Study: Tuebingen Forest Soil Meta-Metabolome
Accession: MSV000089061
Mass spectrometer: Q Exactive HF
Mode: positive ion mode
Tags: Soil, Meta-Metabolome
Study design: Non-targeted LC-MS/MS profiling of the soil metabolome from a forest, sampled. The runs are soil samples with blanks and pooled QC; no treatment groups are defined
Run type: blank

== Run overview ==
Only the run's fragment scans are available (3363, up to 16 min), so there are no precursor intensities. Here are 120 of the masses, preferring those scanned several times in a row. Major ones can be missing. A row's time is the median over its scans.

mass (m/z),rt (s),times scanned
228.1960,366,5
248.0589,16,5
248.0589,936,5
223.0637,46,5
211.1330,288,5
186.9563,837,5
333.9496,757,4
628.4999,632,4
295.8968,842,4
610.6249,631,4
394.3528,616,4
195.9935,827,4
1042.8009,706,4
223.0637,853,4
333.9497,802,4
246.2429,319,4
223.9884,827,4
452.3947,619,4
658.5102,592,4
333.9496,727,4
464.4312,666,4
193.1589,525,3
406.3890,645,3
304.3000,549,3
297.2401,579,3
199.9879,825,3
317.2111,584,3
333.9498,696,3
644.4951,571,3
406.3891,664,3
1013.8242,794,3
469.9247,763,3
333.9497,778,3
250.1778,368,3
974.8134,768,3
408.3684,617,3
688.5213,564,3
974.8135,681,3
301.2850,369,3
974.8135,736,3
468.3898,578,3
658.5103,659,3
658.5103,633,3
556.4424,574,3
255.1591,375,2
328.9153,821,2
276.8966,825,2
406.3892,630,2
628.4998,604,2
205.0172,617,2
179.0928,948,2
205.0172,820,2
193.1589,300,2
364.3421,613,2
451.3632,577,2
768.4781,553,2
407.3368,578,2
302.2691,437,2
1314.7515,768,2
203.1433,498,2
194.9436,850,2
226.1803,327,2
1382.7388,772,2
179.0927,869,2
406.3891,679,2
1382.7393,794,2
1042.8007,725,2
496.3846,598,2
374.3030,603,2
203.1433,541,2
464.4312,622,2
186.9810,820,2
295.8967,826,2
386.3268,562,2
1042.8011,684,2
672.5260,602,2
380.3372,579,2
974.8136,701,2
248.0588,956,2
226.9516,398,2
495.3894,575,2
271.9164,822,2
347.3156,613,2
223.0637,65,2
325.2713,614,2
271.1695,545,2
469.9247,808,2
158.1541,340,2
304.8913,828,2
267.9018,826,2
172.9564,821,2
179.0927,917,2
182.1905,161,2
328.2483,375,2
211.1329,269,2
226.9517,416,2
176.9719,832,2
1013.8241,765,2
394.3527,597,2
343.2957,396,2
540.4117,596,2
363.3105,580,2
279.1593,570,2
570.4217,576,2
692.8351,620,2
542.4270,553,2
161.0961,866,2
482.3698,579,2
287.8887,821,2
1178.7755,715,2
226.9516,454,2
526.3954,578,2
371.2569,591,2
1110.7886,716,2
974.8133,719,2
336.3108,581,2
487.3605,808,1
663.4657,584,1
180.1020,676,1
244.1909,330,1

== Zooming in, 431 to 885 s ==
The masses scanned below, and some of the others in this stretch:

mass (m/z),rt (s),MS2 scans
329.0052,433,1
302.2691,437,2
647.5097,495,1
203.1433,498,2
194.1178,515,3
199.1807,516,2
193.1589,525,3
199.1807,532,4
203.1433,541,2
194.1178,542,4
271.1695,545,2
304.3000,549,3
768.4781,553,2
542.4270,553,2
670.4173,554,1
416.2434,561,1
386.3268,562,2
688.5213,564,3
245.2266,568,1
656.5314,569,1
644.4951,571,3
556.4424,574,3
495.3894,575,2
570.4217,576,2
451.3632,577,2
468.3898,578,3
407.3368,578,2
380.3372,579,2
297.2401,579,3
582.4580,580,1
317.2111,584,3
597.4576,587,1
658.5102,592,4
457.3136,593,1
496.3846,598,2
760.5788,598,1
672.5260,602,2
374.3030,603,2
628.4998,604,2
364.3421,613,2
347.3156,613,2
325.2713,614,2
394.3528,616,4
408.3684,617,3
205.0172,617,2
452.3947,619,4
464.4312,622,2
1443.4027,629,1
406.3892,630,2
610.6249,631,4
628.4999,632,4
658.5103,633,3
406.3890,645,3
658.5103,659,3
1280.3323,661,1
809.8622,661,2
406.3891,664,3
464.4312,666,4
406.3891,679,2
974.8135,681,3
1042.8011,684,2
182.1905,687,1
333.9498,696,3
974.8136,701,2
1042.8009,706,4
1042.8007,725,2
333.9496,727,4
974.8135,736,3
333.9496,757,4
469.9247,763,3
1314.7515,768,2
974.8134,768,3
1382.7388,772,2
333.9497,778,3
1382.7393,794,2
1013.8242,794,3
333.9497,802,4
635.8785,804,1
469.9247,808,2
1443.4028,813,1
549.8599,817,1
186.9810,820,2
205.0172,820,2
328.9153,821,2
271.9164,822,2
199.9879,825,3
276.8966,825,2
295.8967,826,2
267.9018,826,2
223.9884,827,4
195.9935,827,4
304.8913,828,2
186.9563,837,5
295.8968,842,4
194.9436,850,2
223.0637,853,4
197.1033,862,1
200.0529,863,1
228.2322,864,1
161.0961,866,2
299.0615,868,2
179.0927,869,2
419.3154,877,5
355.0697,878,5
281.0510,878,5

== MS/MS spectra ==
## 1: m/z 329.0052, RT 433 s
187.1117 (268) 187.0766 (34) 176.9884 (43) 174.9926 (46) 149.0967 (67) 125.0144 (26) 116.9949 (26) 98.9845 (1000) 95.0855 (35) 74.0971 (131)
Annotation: Best ion formula, uncertain: C9H19Cl3O4P+. The selected precursor is its M+2 isotope peak.

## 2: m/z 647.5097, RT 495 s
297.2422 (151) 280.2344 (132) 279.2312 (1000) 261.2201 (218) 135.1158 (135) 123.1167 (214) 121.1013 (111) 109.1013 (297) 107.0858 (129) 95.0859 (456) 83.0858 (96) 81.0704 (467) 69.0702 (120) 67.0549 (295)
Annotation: Ion formula C36H71O9+; adduct and structure open. Another ion of the same compound would help confirm this.
Fragment ions:
- m/z 67.0549 C5H7+
- m/z 69.0702 C5H9+
- m/z 81.0704 C6H9+
- m/z 83.0858 C6H11+
- m/z 95.0859 C7H11+
- m/z 107.0858 C8H11+
- m/z 109.1013 C8H13+
- m/z 121.1013 C9H13+
- m/z 123.1167 C9H15+

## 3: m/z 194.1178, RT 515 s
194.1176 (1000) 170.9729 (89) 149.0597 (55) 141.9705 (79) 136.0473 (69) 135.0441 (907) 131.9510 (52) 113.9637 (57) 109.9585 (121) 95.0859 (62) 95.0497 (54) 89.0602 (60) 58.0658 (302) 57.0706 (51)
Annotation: Ion formula C11H16NO2+; adduct and structure open.
Fragment ions:
- m/z 57.0706 C4H9+
- m/z 58.0658 C3H8N+
- m/z 95.0497 C6H7O+ (loss of C5H9NO)
- m/z 95.0859 C7H11+ (loss of C4H5NO2)
- m/z 135.0441 C8H7O2+ (loss of C3H9N)
- m/z 149.0597 C9H9O2+ (loss of C2H7N)
- m/z 194.1176 C11H16NO2+ precursor

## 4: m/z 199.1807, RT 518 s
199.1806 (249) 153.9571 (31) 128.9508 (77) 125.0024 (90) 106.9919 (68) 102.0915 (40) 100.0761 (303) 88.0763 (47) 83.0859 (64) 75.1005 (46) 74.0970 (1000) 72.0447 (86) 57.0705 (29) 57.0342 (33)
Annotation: C11H23N2O+; most likely C11H22N2O as [M+H]+. No structure assigned. Class: Organic carbonic acids and derivatives.
Chance of each structure for C11H22N2O [M+H]+:
- 3-cyclohexyl-1,1-diethylurea, CCN(CC)C(=O)NC1CCCCC1: 0.45
- something else: 0.55
Fragment ions:
- m/z 72.0447 C3H6NO+
- m/z 74.0970 C4H12N+
- m/z 83.0859 C6H11+
- m/z 88.0763 C4H10NO+
- m/z 100.0761 C5H10NO+ (loss of C6H13N)
- m/z 199.1806 C11H23N2O+ precursor

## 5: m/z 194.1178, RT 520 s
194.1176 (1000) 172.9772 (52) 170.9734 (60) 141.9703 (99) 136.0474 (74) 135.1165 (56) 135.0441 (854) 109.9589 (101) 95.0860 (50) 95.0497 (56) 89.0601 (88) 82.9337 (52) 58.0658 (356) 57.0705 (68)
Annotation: C11H16NO2+; most likely C11H15NO2 as [M+H]+. No structure assigned.
Fragment ions:
- m/z 57.0705 C4H9+
- m/z 58.0658 C3H8N+
- m/z 95.0497 C6H7O+ (loss of C5H9NO)
- m/z 95.0860 C7H11+ (loss of C4H5NO2)
- m/z 135.0441 C8H7O2+ (loss of C3H9N)
- m/z 135.1165 C10H15+ (loss of CHNO2)
- m/z 194.1176 C11H16NO2+ precursor

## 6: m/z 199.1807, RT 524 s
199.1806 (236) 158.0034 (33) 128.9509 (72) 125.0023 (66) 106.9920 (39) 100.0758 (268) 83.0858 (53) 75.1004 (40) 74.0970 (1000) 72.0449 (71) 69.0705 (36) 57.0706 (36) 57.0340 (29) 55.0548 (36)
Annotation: C11H23N2O+; most likely C11H22N2O as [M+H]+. No structure assigned. Class: Organic carbonic acids and derivatives.
Chance of each structure for C11H22N2O [M+H]+:
- 3-cyclohexyl-1,1-diethylurea, CCN(CC)C(=O)NC1CCCCC1: 0.45
- something else: 0.55
Fragment ions:
- m/z 72.0449 C3H6NO+
- m/z 74.0970 C4H12N+
- m/z 83.0858 C6H11+
- m/z 100.0758 C5H10NO+ (loss of C6H13N)
- m/z 199.1806 C11H23N2O+ precursor

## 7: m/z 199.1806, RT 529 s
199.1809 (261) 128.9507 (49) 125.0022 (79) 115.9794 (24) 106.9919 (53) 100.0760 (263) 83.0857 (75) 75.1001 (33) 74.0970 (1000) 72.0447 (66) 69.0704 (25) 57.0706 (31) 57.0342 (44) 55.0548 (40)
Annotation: C11H23N2O+; most likely C11H22N2O as [M+H]+. No structure assigned. Class: Organic carbonic acids and derivatives.
Chance of each structure for C11H22N2O [M+H]+:
- 3-cyclohexyl-1,1-diethylurea, CCN(CC)C(=O)NC1CCCCC1: 0.45
- something else: 0.55
Fragment ions:
- m/z 55.0548 C4H7+
- m/z 57.0342 C3H5O+
- m/z 72.0447 C3H6NO+
- m/z 74.0970 C4H12N+
- m/z 83.0857 C6H11+
- m/z 100.0760 C5H10NO+ (loss of C6H13N)
- m/z 199.1809 C11H23N2O+ precursor

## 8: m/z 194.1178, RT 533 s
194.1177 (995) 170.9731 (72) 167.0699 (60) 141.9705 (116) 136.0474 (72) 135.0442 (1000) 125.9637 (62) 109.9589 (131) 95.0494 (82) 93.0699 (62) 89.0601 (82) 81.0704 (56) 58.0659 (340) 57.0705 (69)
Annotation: Ion formula C11H16NO2+; adduct and structure open.
Fragment ions:
- m/z 57.0705 C4H9+
- m/z 58.0659 C3H8N+
- m/z 81.0704 C6H9+
- m/z 93.0699 C7H9+
- m/z 95.0494 C6H7O+ (loss of C5H9NO)
- m/z 135.0442 C8H7O2+ (loss of C3H9N)
- m/z 194.1177 C11H16NO2+ precursor

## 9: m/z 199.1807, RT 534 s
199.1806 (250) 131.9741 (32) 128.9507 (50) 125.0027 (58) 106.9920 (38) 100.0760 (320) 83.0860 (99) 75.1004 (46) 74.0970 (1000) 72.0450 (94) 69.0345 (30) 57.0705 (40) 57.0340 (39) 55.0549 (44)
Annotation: C11H23N2O+; most likely C11H22N2O as [M+H]+. No structure assigned. Class: Organic carbonic acids and derivatives.
Chance of each structure for C11H22N2O [M+H]+:
- 3-cyclohexyl-1,1-diethylurea, CCN(CC)C(=O)NC1CCCCC1: 0.45
- something else: 0.55
Fragment ions:
- m/z 55.0549 C4H7+
- m/z 72.0450 C3H6NO+
- m/z 74.0970 C4H12N+
- m/z 83.0860 C6H11+
- m/z 100.0760 C5H10NO+ (loss of C6H13N)
- m/z 199.1806 C11H23N2O+ precursor

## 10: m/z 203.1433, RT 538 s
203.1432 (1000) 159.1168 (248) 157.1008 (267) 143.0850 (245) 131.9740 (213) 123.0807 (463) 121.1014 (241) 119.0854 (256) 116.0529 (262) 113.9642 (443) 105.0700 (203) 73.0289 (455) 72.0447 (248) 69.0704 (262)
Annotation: Ion formula C14H19O+; adduct and structure open. May be an in-source fragment.
Fragment ions:
- m/z 69.0704 C5H9+
- m/z 105.0700 C8H9+ (loss of C6H10O)
- m/z 119.0854 C9H11+ (loss of C5H8O)
- m/z 121.1014 C9H13+ (loss of C5H6O)
- m/z 123.0807 C8H11O+ (loss of C6H8)
- m/z 143.0850 C11H11+ (loss of C3H8O)
- m/z 157.1008 C12H13+ (loss of C2H6O)
- m/z 159.1168 C12H15+ (loss of C2H4O)
- m/z 203.1432 C14H19O+ precursor

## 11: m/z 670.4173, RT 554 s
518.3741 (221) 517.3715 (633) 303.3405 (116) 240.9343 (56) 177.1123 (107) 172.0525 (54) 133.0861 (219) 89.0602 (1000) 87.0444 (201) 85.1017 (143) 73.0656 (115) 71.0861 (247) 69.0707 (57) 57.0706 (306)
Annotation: Small ions: 133.0861 C6H13O3+, 89.0602 C4H9O2+, 87.0444 C4H7O2+, 85.1017 C6H13+, 71.0861 C5H11+.

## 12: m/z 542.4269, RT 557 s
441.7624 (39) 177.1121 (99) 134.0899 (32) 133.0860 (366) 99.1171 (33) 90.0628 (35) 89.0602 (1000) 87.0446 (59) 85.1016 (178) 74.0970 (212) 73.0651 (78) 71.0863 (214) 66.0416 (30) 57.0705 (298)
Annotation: Ion formula C27H60NO9+; adduct and structure open. Class: Organooxygen compounds.
Fragment ions:
- m/z 57.0705 C4H9+
- m/z 71.0863 C5H11+
- m/z 73.0651 C4H9O+
- m/z 85.1016 C6H13+
- m/z 87.0446 C4H7O2+
- m/z 89.0602 C4H9O2+
- m/z 133.0860 C6H13O3+
- m/z 177.1121 C8H17O4+

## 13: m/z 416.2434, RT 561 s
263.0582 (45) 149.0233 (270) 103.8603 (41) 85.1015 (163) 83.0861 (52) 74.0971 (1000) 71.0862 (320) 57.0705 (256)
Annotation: Level 4: C24H34NO5+.
Fragment ions:
- m/z 57.0705 C4H9+
- m/z 71.0862 C5H11+
- m/z 74.0971 C4H12N+
- m/z 83.0861 C6H11+
- m/z 85.1015 C6H13+
- m/z 149.0233 C8H5O3+

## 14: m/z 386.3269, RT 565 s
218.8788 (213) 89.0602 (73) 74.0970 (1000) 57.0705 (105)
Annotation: Ion formula C22H44NO4+; adduct and structure open.
Fragment ions:
- m/z 57.0705 C4H9+
- m/z 74.0970 C4H12N+

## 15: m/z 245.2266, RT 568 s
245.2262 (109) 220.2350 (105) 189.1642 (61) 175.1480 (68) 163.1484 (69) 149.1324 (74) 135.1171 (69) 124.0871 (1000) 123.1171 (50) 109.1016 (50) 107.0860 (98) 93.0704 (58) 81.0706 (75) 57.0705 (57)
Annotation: Ion formula C18H29+; adduct and structure open. Much of the strong signal is not assigned to this ion.

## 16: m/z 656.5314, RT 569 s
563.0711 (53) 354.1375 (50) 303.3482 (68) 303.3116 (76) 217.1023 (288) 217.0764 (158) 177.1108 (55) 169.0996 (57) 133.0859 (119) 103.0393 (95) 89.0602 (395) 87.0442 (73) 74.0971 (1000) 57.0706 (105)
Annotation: Best ion formula, uncertain: C34H74NO10+.
Fragment ions:
- m/z 57.0706 C4H9+
- m/z 87.0442 C4H7O2+
- m/z 103.0393 C4H7O3+

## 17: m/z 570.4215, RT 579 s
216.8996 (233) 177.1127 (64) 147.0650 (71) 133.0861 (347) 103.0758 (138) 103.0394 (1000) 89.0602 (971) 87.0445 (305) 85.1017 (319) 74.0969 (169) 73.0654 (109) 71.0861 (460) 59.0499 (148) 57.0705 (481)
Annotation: [M+NH4]+ of C28H56O10; a weak lead is CCCCCCCCCCCCOCCOCCOCCOCCOCCOCCOCCOCC(=O)O or something close to it. Class: Carboxylic acids and derivatives.
Fragment ions:
- m/z 57.0705 C4H9+
- m/z 59.0499 C3H7O+
- m/z 71.0861 C5H11+
- m/z 73.0654 C4H9O+
- m/z 85.1017 C6H13+
- m/z 87.0445 C4H7O2+
- m/z 89.0602 C4H9O2+
- m/z 103.0394 C4H7O3+
- m/z 103.0758 C5H11O2+
- m/z 133.0861 C6H13O3+
- m/z 147.0650 C6H11O4+
- m/z 177.1127 C8H17O4+

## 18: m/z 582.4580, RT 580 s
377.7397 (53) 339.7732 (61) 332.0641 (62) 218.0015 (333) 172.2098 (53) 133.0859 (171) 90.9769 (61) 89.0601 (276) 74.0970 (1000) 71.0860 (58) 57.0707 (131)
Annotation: Best ion formula, uncertain: C30H64NO9+. Another ion of the same compound would help confirm this.
Fragment ions:
- m/z 57.0707 C4H9+
- m/z 71.0860 C5H11+
- m/z 74.0970 C4H12N+
- m/z 89.0601 C4H9O2+
- m/z 133.0859 C6H13O3+

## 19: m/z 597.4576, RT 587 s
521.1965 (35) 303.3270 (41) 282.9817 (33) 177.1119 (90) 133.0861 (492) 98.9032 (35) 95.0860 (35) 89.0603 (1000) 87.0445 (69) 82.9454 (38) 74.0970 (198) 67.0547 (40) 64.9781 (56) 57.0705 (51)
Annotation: C31H65O10+; most likely C31H64O10 as [M+H]+. No structure assigned.
Chance of each structure for C31H64O10 [M+H]+:
- CCCCCCCCCCCCCOCCOCCOCCOCCOCCOCCOCCOCCOCCO: 0.15
- something else: 0.85
Fragment ions:
- m/z 57.0705 C4H9+
- m/z 67.0547 C5H7+
- m/z 87.0445 C4H7O2+
- m/z 89.0603 C4H9O2+
- m/z 133.0861 C6H13O3+
- m/z 177.1119 C8H17O4+

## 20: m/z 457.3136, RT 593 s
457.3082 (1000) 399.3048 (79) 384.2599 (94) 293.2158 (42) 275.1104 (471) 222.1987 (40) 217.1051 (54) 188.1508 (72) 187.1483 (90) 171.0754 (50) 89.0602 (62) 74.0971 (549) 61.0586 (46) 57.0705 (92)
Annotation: Small ions: 89.0602 C4H9O2+, 74.0971 C4H12N+.

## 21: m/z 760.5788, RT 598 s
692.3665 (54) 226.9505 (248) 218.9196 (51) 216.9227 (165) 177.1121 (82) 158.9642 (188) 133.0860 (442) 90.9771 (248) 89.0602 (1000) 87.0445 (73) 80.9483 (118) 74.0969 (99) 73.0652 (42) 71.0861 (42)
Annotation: [M+NH4]+ of C38H78O13; a weak lead is CCCCCCCCCCCCCCOCCOCCOCCOCCOCCOCCOCCOCCOCCOCCOCCOCCO or something close to it. Class: Organooxygen compounds.
Fragment ions:
- m/z 71.0861 C5H11+
- m/z 73.0652 C4H9O+
- m/z 87.0445 C4H7O2+
- m/z 89.0602 C4H9O2+
- m/z 133.0860 C6H13O3+
- m/z 177.1121 C8H17O4+

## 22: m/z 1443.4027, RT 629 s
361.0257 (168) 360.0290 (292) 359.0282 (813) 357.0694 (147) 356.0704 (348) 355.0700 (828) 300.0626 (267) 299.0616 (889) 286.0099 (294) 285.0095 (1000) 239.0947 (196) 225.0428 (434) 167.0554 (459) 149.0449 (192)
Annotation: Likely siloxane background ion.

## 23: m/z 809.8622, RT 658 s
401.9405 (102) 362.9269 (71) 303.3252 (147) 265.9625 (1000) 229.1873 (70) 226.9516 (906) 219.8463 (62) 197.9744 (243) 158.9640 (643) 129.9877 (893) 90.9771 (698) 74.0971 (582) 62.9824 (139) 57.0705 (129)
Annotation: Small ions: 74.0971 C4H12N+, 57.0705 C4H9+.

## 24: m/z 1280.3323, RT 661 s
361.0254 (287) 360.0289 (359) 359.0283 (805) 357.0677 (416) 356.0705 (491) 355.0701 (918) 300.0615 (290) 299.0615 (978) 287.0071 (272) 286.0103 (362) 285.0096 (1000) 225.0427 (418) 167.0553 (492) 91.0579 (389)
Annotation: Likely siloxane background ion.

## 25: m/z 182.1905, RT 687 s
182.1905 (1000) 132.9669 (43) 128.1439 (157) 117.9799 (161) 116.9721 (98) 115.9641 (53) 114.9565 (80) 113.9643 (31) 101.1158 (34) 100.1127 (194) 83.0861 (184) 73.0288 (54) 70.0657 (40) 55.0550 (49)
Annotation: Ion formula C12H24N+; adduct and structure open.

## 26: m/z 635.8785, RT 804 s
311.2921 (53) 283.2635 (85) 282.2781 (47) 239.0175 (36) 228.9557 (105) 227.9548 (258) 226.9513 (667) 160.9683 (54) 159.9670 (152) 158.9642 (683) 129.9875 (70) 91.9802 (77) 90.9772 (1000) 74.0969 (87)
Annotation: Likely inorganic or metal-containing ion.

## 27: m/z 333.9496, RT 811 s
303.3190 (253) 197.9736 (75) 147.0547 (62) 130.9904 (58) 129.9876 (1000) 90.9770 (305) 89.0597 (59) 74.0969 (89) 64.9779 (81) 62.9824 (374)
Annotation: Likely inorganic or metal-containing ion.

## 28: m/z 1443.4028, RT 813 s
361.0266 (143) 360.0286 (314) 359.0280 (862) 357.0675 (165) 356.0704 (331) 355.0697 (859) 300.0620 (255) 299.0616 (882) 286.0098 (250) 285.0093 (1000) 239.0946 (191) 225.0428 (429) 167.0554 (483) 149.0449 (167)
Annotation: Likely siloxane background ion.

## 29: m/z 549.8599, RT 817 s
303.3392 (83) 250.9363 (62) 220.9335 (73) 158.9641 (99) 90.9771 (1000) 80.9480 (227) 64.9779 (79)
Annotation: Likely inorganic or metal-containing ion.

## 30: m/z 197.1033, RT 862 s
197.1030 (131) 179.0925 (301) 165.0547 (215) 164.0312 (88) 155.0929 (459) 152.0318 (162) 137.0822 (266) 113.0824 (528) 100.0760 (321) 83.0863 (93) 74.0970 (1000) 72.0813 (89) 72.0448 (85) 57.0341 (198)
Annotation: C8H13N4O2+; most likely C8H12N4O2 as [M+H]+. No structure assigned.
Fragment ions:
- m/z 57.0341 C3H5O+
- m/z 72.0448 C3H6NO+
- m/z 72.0813 C4H10N+
- m/z 83.0863 C6H11+
- m/z 100.0760 C5H10NO+ (loss of C3H3N3O)
- m/z 113.0824 C4H9N4+ (loss of C4H4O2)
- m/z 137.0822 C6H9N4+ (loss of C2H4O2)
- m/z 155.0929 C6H11N4O+ (loss of C2H2O)
- m/z 165.0547 C7H7N3O2+•
- m/z 179.0925 C8H11N4O+ (loss of H2O)
- m/z 197.1030 C8H13N4O2+ precursor

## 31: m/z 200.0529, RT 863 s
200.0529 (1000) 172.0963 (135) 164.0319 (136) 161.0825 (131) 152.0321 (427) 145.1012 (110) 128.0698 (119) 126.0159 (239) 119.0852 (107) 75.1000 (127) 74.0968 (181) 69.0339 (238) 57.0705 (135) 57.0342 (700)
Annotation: Mass differences fit 2 H2O to 164.0319. Small ions: 69.0339 C4H5O+.

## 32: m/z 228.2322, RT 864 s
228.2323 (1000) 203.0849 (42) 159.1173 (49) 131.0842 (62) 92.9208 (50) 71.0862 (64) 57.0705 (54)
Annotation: Best ion formula, uncertain: C14H30NO+.

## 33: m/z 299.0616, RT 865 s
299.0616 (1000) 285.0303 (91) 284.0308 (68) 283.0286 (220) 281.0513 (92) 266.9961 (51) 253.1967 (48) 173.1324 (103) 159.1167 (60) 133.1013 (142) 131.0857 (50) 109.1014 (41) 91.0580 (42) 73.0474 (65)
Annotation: Likely metal adduct ion. This scan alone may not settle the call.

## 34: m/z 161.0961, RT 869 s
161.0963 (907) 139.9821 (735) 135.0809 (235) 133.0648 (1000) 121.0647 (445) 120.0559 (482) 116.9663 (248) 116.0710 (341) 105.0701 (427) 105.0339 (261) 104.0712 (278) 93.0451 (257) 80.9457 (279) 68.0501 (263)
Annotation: Mass differences fit C2H4 to 133.0648, C4H8 to 105.0339. Small ions: 135.0809 C9H11O+, 133.0648 C9H9O+, 121.0647 C8H9O+, 120.0559 C6H6N3+, 105.0701 C8H9+, 93.0451 C5H5N2+.

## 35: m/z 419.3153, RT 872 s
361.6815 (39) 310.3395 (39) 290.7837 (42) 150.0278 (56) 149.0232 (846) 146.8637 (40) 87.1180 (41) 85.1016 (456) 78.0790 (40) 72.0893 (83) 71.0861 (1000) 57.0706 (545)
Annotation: C26H43O4+; most likely C26H42O4 as [M+H]+. No structure assigned.
Fragment ions:
- m/z 57.0706 C4H9+
- m/z 71.0861 C5H11+
- m/z 85.1016 C6H13+
- m/z 87.1180 C6H15+
- m/z 149.0232 C8H5O3+

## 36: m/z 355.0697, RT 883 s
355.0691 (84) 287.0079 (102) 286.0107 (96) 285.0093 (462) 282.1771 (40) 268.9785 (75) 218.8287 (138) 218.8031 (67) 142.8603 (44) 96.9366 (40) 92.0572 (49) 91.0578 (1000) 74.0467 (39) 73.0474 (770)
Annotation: Likely siloxane background ion.

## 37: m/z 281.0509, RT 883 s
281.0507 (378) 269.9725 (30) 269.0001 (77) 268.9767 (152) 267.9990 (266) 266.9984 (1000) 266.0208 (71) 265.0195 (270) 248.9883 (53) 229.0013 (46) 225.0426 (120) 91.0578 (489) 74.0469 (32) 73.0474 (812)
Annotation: Likely siloxane background ion.

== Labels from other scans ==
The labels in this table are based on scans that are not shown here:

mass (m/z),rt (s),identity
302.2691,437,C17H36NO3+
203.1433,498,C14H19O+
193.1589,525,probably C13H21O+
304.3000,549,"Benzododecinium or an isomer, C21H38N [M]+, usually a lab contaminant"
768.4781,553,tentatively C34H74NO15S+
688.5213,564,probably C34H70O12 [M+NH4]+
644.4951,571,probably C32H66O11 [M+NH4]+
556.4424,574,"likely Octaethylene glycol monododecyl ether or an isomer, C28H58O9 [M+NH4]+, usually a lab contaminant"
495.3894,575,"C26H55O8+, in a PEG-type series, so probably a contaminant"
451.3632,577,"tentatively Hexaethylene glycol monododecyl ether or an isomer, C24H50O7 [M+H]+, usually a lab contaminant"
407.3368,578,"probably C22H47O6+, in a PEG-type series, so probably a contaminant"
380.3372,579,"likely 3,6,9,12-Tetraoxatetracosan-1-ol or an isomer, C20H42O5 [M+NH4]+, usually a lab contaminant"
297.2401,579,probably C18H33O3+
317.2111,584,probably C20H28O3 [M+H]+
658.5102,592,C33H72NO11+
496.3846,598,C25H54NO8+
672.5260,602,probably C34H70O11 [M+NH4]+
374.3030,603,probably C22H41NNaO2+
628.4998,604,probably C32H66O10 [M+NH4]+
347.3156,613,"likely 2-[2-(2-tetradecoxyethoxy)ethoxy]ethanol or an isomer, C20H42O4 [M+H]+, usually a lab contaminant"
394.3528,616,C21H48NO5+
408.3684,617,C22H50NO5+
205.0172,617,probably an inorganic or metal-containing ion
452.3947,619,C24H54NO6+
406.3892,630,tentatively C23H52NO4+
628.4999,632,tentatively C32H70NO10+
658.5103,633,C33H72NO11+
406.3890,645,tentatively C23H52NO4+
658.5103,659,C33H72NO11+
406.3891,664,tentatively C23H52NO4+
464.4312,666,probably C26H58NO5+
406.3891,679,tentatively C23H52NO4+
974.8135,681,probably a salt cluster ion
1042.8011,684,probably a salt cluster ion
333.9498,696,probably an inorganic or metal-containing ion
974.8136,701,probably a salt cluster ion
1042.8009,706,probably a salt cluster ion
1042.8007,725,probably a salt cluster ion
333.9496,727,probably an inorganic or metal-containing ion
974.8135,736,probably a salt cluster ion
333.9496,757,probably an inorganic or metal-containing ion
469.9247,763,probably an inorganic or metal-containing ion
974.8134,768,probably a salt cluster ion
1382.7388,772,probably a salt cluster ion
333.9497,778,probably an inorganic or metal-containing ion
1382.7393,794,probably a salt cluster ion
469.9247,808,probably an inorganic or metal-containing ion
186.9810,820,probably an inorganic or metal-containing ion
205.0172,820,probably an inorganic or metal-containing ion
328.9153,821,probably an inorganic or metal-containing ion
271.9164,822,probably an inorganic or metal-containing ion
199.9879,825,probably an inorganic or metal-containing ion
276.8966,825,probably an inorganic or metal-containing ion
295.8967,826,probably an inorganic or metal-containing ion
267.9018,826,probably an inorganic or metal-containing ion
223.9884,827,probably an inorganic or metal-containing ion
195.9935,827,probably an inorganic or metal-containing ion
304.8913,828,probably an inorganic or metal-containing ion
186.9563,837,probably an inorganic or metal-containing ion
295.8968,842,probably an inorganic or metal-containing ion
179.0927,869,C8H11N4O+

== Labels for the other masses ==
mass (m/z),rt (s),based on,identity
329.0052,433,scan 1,perhaps an isotope peak of C9H19Cl3O4P+
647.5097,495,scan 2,probably C36H71O9+
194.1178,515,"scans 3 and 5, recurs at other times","probably C11H15NO2 [M+H]+ (perhaps background, or a peak's tail)"
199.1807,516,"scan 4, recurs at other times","probably C11H22N2O [M+H]+ (perhaps background, or a peak's tail)"
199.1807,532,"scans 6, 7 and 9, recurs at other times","probably C11H22N2O [M+H]+ (perhaps background, or a peak's tail)"
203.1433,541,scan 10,C14H19O+
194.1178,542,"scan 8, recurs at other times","C11H16NO2+ (perhaps background, or a peak's tail)"
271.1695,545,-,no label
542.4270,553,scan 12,C27H60NO9+
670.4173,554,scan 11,no label
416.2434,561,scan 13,C24H34NO5+
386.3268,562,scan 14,C22H44NO4+
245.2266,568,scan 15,probably C18H29+ (the spectrum may be mixed)
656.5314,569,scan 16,"tentatively C34H74NO10+, in a PEG-type series, so probably a contaminant"
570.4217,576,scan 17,"tentatively CCCCCCCCCCCCOCCOCCOCCOCCOCCOCCOCCOCC(=O)O or an isomer, C28H56O10 [M+NH4]+, usually a lab contaminant"
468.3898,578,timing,"probably [M+NH4]+ of the molecule that gives 451.3632 (tentatively Hexaethylene glycol monododecyl ether or an isomer), usually a lab contaminant"
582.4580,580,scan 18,tentatively C30H64NO9+
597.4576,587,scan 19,probably C31H64O10 [M+H]+
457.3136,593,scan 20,no label
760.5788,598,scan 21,"tentatively CCCCCCCCCCCCCCOCCOCCOCCOCCOCCOCCOCCOCCOCCOCCOCCOCCO or an isomer, C38H78O13 [M+NH4]+, usually a lab contaminant"
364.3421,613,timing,"probably [M+NH4]+ of the molecule that gives 347.3156 (likely 2-[2-(2-tetradecoxyethoxy)ethoxy]ethanol or an isomer), usually a lab contaminant"
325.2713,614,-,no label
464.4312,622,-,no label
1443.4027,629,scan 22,probably a siloxane background ion
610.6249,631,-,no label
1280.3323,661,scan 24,probably a siloxane background ion
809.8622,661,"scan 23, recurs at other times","no label (perhaps background, or a peak's tail)"
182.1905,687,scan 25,probably C12H24N+
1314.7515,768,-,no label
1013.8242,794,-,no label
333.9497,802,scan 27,probably an inorganic or metal-containing ion
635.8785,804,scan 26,probably an inorganic or metal-containing ion
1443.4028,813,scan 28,probably a siloxane background ion
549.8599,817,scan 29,probably an inorganic or metal-containing ion
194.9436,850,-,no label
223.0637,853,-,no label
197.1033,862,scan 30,probably C8H12N4O2 [M+H]+
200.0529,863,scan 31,no label
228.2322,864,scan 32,tentatively C14H30NO+
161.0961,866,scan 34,no label
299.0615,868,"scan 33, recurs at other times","probably a metal adduct ion (perhaps background, or a peak's tail)"
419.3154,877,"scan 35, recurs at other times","probably C26H42O4 [M+H]+ (perhaps background, or a peak's tail)"
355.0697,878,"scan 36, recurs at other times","probably a siloxane background ion (perhaps background, or a peak's tail)"
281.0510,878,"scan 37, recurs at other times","probably a siloxane background ion (perhaps background, or a peak's tail)"

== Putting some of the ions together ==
- At 577 s, 2 masses probably come from one molecule, tentatively Hexaethylene glycol monododecyl ether or an isomer (C24H50O7), usually a lab contaminant: 451.3632 [M+H]+ and 468.3898 [M+NH4]+.
- At 613 s, 2 masses probably come from one molecule, likely 2-[2-(2-tetradecoxyethoxy)ethoxy]ethanol or an isomer (C20H42O4), usually a lab contaminant: 347.3156 [M+H]+ and 364.3421 [M+NH4]+.